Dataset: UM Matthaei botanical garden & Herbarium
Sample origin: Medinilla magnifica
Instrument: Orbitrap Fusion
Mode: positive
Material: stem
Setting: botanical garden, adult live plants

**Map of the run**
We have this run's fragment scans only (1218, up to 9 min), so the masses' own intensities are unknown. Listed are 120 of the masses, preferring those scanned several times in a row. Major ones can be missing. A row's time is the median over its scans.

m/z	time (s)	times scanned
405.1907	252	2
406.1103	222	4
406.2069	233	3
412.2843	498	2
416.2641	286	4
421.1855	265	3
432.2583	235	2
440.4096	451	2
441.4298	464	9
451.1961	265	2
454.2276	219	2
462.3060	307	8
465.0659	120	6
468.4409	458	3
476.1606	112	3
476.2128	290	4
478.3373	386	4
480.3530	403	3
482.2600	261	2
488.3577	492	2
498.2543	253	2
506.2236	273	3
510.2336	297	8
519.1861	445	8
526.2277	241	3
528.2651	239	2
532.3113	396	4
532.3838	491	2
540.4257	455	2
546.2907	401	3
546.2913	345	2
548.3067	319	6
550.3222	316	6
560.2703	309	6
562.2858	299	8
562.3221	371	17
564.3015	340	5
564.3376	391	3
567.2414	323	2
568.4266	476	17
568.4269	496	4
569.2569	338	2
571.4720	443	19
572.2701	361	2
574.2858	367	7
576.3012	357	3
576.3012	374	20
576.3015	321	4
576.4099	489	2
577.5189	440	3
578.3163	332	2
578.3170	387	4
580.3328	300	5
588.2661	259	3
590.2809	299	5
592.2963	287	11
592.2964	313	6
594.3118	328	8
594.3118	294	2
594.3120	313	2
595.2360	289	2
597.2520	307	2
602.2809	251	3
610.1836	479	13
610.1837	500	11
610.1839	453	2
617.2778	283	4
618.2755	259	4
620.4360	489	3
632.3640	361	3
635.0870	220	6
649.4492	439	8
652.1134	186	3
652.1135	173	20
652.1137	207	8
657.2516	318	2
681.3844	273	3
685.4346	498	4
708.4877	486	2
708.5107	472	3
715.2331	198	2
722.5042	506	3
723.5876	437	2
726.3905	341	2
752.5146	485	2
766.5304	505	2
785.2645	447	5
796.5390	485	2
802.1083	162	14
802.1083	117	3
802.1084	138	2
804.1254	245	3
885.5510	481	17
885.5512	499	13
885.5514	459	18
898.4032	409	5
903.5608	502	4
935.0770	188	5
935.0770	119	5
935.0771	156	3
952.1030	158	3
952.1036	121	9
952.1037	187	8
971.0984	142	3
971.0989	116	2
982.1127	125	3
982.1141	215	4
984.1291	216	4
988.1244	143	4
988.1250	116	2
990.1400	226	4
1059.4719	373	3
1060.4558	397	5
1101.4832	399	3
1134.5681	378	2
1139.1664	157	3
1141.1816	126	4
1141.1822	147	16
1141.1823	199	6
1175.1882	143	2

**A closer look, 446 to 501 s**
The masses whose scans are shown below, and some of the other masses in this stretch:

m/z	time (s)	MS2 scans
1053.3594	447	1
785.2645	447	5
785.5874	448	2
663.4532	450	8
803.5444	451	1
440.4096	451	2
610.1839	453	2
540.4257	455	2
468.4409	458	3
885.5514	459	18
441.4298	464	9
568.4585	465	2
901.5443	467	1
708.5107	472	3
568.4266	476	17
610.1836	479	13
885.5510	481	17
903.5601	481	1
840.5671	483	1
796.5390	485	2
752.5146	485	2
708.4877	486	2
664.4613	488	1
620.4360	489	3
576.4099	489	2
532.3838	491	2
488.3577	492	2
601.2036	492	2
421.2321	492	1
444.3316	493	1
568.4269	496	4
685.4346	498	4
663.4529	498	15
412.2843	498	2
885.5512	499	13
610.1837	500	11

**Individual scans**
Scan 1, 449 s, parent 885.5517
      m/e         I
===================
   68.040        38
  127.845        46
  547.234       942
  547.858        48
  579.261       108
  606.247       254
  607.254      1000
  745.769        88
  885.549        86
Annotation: Tentatively Pheophytin-b, C=Cc1c(C)c2cc3nc(c4c5[nH]c(cc6nc(cc1[nH]2)C(C=O)=C6CC)c(C)c5C(=O)C4C(=O)OC)C(CCC(=O)OCC=C(C)CCCC(C)CCCC(C)CCCC(C)C)C3C or a related isomer (C55H72N4O6, [M+H]+). Estimated probability 0.66.
Assigned peaks:
m/z 547.234 C33H31N4O4+
m/z 579.261 C34H35N4O5+
m/z 606.247 C35H34N4O6+•
m/z 607.254 C35H35N4O6+
m/z 885.549 C55H73N4O6+ precursor

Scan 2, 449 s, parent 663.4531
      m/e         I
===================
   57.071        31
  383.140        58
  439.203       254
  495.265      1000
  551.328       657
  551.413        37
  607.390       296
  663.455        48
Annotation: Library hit: Tris(2,4-di-tert-butylphenyl)phosphate; C42H63O4P; [M+H]+; CC(C)(C)c1ccc(OP(=O)(Oc2ccc(C(C)(C)C)cc2C(C)(C)C)Oc2ccc(C(C)(C)C)cc2C(C)(C)C)c(C(C)(C)C)c1.
Assigned peaks:
m/z 383.140 C22H24O4P+
m/z 439.203 C26H32O4P+
m/z 495.265 C30H40O4P+ (loss of C12H24)
m/z 551.328 C34H48O4P+ (loss of C8H16)
m/z 607.390 C38H56O4P+ (loss of C4H8)
m/z 663.455 C42H64O4P+ precursor

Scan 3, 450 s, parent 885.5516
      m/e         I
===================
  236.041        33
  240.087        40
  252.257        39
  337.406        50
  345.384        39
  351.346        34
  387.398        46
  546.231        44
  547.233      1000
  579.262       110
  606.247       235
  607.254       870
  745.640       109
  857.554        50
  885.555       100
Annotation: Tentatively Pheophytin-b, C=Cc1c(C)c2cc3nc(c4c5[nH]c(cc6nc(cc1[nH]2)C(C=O)=C6CC)c(C)c5C(=O)C4C(=O)OC)C(CCC(=O)OCC=C(C)CCCC(C)CCCC(C)CCCC(C)C)C3C or a related isomer (C55H72N4O6, [M+H]+). Estimated probability 0.65.
Assigned peaks:
m/z 240.087 C11H14NO5+
m/z 387.398 C28H51+
m/z 546.231 C35H32NO5+
m/z 547.233 C33H31N4O4+
m/z 579.262 C34H35N4O5+
m/z 606.247 C35H34N4O6+•
m/z 607.254 C35H35N4O6+
m/z 885.555 C55H73N4O6+ precursor

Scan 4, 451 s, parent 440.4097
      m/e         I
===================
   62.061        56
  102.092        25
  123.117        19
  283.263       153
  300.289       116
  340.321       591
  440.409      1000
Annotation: C27H54NO3+; most likely C27H53NO3 as [M+H]+. No structure assigned. Estimated probability 0.97.
Assigned peaks:
m/z 62.061 C2H8NO+
m/z 102.092 C5H12NO+
m/z 283.263 C18H35O2+ (loss of C9H19NO)
m/z 300.289 C18H38NO2+ (loss of C9H16O)
m/z 340.321 C21H42NO2+ (loss of C6H12O)
m/z 440.409 C27H54NO3+ precursor
Possible structures for C27H53NO3 [M+H]+ (probability):
CCCCCCCCCCCCCCCC(=O)OCCN1C(C)(C)CC(O)CC1(C)C (in silico): 20%
other: 80%

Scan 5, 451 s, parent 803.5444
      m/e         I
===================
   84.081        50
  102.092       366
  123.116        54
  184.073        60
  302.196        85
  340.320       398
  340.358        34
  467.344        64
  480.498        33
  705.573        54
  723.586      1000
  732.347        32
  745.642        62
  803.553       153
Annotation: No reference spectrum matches. No formula scored well. Losses from the precursor: SO3 to 723.586. By mass alone: 123.116 C9H15+, 102.092 C5H12NO+.

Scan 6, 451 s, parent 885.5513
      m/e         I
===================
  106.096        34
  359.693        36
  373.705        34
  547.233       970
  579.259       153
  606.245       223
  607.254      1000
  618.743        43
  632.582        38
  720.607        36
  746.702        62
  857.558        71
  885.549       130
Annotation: Tentatively Pheophytin-b, C=Cc1c(C)c2cc3nc(c4c5[nH]c(cc6nc(cc1[nH]2)C(C=O)=C6CC)c(C)c5C(=O)C4C(=O)OC)C(CCC(=O)OCC=C(C)CCCC(C)CCCC(C)CCCC(C)C)C3C or a related isomer (C55H72N4O6, [M+H]+). Estimated probability 0.66. Likely class: Tetrapyrroles and derivatives.
Assigned peaks:
m/z 547.233 C33H31N4O4+
m/z 579.259 C34H35N4O5+
m/z 606.245 C35H34N4O6+•
m/z 607.254 C35H35N4O6+
m/z 857.558 C54H73N4O5+ (loss of CO)
m/z 885.549 C55H73N4O6+ precursor

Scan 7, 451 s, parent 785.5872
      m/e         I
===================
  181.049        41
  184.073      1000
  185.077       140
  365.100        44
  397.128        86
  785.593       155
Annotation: Likely the lipid PC 36:3 (C44H82NO8P, [M+H]+). The selected precursor is its M+1 isotope peak. Estimated probability 0.86.

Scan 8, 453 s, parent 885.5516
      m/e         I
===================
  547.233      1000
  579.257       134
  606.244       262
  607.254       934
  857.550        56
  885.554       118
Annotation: Tentatively Pheophytin-b, C=Cc1c(C)c2cc3nc(c4c5[nH]c(cc6nc(cc1[nH]2)C(C=O)=C6CC)c(C)c5C(=O)C4C(=O)OC)C(CCC(=O)OCC=C(C)CCCC(C)CCCC(C)CCCC(C)C)C3C or a related isomer (C55H72N4O6, [M+H]+). Estimated probability 0.66. Likely class: Tetrapyrroles and derivatives.
Assigned peaks:
m/z 547.233 C33H31N4O4+
m/z 607.254 C35H35N4O6+
m/z 885.554 C55H73N4O6+ precursor

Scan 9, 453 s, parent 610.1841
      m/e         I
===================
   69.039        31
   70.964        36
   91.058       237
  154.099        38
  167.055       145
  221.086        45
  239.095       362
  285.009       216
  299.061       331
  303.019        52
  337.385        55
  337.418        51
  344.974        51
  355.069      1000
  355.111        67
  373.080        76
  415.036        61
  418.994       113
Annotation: Reads as siloxane background ion. Estimated probability 0.95.

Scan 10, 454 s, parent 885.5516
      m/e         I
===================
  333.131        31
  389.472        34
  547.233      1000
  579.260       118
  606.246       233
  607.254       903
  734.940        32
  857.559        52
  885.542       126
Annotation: Tentatively Pheophytin-b, C=Cc1c(C)c2cc3nc(c4c5[nH]c(cc6nc(cc1[nH]2)C(C=O)=C6CC)c(C)c5C(=O)C4C(=O)OC)C(CCC(=O)OCC=C(C)CCCC(C)CCCC(C)CCCC(C)C)C3C or a related isomer (C55H72N4O6, [M+H]+). Estimated probability 0.66. Likely class: Tetrapyrroles and derivatives.
Assigned peaks:
m/z 547.233 C33H31N4O4+
m/z 579.260 C34H35N4O5+
m/z 606.246 C35H34N4O6+•
m/z 607.254 C35H35N4O6+
m/z 857.559 C54H73N4O5+ (loss of CO)

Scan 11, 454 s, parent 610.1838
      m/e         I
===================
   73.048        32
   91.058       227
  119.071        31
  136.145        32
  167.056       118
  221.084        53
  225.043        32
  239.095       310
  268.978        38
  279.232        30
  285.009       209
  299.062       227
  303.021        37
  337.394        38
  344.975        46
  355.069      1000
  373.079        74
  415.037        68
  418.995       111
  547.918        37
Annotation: Reads as siloxane background ion. Estimated probability 0.95.

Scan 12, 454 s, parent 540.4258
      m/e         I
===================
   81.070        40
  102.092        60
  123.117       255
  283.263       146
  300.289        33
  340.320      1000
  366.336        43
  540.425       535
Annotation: Composition C31H58NO6+; not identified further. Estimated probability 0.99. Likely class: Fatty Acyls.
Assigned peaks:
m/z 102.092 C5H12NO+
m/z 123.117 C9H15+
m/z 283.263 C18H35O2+
m/z 340.320 C21H42NO2+
m/z 366.336 C23H44NO2+ (loss of C8H14O4)
m/z 540.425 C31H58NO6+ precursor

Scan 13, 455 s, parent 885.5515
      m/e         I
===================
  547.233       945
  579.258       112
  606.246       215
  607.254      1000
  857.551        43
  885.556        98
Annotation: Tentatively Pheophytin-b, C=Cc1c(C)c2cc3nc(c4c5[nH]c(cc6nc(cc1[nH]2)C(C=O)=C6CC)c(C)c5C(=O)C4C(=O)OC)C(CCC(=O)OCC=C(C)CCCC(C)CCCC(C)CCCC(C)C)C3C or a related isomer (C55H72N4O6, [M+H]+). Estimated probability 0.67. Likely class: Tetrapyrroles and derivatives.
Assigned peaks:
m/z 547.233 C33H31N4O4+
m/z 579.258 C34H35N4O5+
m/z 606.246 C35H34N4O6+•
m/z 607.254 C35H35N4O6+
m/z 885.556 C55H73N4O6+ precursor

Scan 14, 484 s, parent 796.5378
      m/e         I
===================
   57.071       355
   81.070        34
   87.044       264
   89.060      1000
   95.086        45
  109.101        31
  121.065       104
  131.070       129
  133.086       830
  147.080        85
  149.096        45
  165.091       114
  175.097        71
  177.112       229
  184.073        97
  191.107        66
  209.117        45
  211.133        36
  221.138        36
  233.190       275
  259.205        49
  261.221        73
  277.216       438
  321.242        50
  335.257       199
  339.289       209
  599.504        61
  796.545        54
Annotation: C40H78NO14+; most likely C40H74O14 as [M+NH4]+. No structure assigned. Estimated probability 0.97. Likely class: Benzene and substituted derivatives.
Assigned peaks:
m/z 57.071 C4H9+
m/z 87.044 C4H7O2+
m/z 89.060 C4H9O2+
m/z 95.086 C7H11+
m/z 121.065 C8H9O+
m/z 131.070 C6H11O3+
m/z 133.086 C6H13O3+
m/z 147.080 C10H11O+
m/z 149.096 C10H13O+
m/z 165.091 C10H13O2+
m/z 175.097 C8H15O4+
m/z 177.112 C8H17O4+
m/z 191.107 C12H15O2+
m/z 209.117 C12H17O3+
m/z 233.190 C16H25O+
m/z 259.205 C18H27O+
m/z 261.221 C18H29O+
m/z 277.216 C18H29O2+
m/z 321.242 C20H33O3+
m/z 335.257 C21H35O3+
m/z 339.289 C21H39O3+
m/z 599.504 C39H67O4+
m/z 796.545 C40H78NO14+ precursor
Possible structures for C40H74O14 [M+NH4]+ (probability):
Triton X-100.13, CC(C)(C)CC(C)(C)c1ccc(OCCOCCOCCOCCOCCOCCOCCOCCOCCOCCOCCOCCOCCO)cc1: 48%
CCCCCCCCc1ccc(OCCOCCOCCOCCOCCOCCOCCOCCOCCOCCOCCOCCOCCO)cc1: 15%
other: 37%

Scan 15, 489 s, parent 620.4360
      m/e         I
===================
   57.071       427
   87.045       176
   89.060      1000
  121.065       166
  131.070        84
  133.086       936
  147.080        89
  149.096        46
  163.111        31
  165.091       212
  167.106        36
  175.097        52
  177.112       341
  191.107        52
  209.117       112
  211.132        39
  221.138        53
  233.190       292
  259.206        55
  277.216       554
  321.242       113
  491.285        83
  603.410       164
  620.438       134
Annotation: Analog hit: Nonoxynol-9 | CCCCCCCCCc1ccc(OCCOCCOCCOCCOCCOCCOCCOCCOCCO)cc1 | [M+NH4]+ | delta -14.0157 | -CH2. Ion C32H62NO10+, neutral C32H58O10. Most simply one CH2 fewer (demethylated form or lower homolog), position undetermined. Treat the relationship as a lead only.
Assigned peaks:
m/z 57.071 C4H9+
m/z 87.045 C4H7O2+
m/z 89.060 C4H9O2+
m/z 121.065 C8H9O+
m/z 131.070 C6H11O3+
m/z 133.086 C6H13O3+
m/z 147.080 C10H11O+
m/z 149.096 C10H13O+
m/z 163.111 C11H15O+
m/z 165.091 C10H13O2+
m/z 175.097 C8H15O4+
m/z 177.112 C8H17O4+
m/z 191.107 C12H15O2+
m/z 209.117 C12H17O3+
m/z 211.132 C12H19O3+
m/z 221.138 C10H21O5+
m/z 233.190 C16H25O+
m/z 259.206 C18H27O+
m/z 277.216 C18H29O2+
m/z 321.242 C20H33O3+
m/z 491.285 C24H43O10+ (loss of C8H19N)
m/z 603.410 C32H59O10+ (loss of NH3)
m/z 620.438 C32H62NO10+ precursor

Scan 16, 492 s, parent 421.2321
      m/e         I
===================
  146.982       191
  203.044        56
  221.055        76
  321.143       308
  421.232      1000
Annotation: C18H39NaO7P+; most likely C18H39O7P as [M+Na]+. No structure assigned. Estimated probability 1.00. Likely class: Organic phosphoric acids and derivatives.
Assigned peaks:
m/z 146.982 C2H5NaO4P+
m/z 203.044 C6H13NaO4P+
m/z 221.055 C6H15NaO5P+
m/z 321.143 C12H27NaO6P+ (loss of C6H12O)
m/z 421.232 C18H39NaO7P+ precursor
Possible structures for C18H39O7P [M+Na]+ (probability):
Tri(butoxyethyl)phosphate, CCCCOCCOP(=O)(OCCOCCCC)OCCOCCCC: 17%
other: 83%

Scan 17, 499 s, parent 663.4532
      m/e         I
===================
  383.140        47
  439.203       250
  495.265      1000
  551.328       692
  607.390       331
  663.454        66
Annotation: C42H63O4P, seen as [M+H]+. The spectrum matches Tris(2,4-di-tert-butylphenyl)phosphate, CC(C)(C)c1cc(C(C)(C)C)ccc1OP(=O)(Oc1ccc(C(C)(C)C)cc1C(C)(C)C)Oc1ccc(C(C)(C)C)cc1C(C)(C)C (MSI level 2).
Assigned peaks:
m/z 383.140 C22H24O4P+
m/z 439.203 C26H32O4P+
m/z 495.265 C30H40O4P+ (loss of C12H24)
m/z 551.328 C34H48O4P+ (loss of C8H16)
m/z 607.390 C38H56O4P+ (loss of C4H8)
m/z 663.454 C42H64O4P+ precursor

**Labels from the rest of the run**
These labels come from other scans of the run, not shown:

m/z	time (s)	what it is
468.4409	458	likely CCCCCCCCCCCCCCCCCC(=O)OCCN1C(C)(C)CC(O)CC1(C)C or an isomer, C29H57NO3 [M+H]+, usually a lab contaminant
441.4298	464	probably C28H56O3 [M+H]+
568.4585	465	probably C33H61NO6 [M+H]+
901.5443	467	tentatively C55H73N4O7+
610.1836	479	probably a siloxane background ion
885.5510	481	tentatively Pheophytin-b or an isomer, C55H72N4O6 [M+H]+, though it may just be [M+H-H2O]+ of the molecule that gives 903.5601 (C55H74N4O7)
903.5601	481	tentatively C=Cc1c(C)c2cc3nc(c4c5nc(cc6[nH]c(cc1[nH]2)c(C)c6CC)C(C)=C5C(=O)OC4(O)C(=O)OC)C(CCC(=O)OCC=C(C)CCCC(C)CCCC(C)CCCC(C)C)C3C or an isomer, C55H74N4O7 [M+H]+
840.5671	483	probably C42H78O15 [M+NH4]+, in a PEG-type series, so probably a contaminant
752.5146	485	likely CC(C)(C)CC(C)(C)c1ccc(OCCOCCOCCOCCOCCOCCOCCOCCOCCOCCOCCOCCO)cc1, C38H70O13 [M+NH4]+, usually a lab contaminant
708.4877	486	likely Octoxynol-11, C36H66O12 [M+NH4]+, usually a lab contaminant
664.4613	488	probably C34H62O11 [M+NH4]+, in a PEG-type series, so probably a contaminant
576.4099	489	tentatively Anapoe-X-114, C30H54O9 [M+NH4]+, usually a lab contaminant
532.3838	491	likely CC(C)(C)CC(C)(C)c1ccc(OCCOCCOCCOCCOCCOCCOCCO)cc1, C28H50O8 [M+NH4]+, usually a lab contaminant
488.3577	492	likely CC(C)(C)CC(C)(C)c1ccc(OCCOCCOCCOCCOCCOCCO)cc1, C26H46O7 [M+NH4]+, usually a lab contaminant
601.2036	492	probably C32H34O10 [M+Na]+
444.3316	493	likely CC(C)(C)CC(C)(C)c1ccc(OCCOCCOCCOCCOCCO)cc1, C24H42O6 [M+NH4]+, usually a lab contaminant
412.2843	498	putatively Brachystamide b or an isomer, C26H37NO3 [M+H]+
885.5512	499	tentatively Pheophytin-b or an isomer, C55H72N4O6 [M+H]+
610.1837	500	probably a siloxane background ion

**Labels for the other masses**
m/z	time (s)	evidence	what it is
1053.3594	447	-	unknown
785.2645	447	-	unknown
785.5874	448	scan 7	perhaps an isotope peak of C44H83NO8P+
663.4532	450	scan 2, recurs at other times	putatively Tris(2,4-di-tert-butylphenyl)phosphate, C42H63O4P [M+H]+, usually a lab contaminant (perhaps background, or a peak's tail)
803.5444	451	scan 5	unknown
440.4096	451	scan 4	probably C27H53NO3 [M+H]+
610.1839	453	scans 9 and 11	probably a siloxane background ion
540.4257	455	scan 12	C31H58NO6+
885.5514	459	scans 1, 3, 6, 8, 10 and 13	tentatively Pheophytin-b or an isomer, C55H72N4O6 [M+H]+
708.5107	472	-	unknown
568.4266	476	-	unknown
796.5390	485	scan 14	probably C40H74O14 [M+NH4]+, in a PEG-type series, so probably a contaminant
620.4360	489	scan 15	probably C32H58O10 [M+NH4]+, in a PEG-type series, so probably a contaminant
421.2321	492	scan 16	probably C18H39O7P [M+Na]+
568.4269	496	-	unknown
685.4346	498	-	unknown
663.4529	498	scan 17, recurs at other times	putatively Tris(2,4-di-tert-butylphenyl)phosphate, C42H63O4P [M+H]+, usually a lab contaminant (perhaps background, or a peak's tail)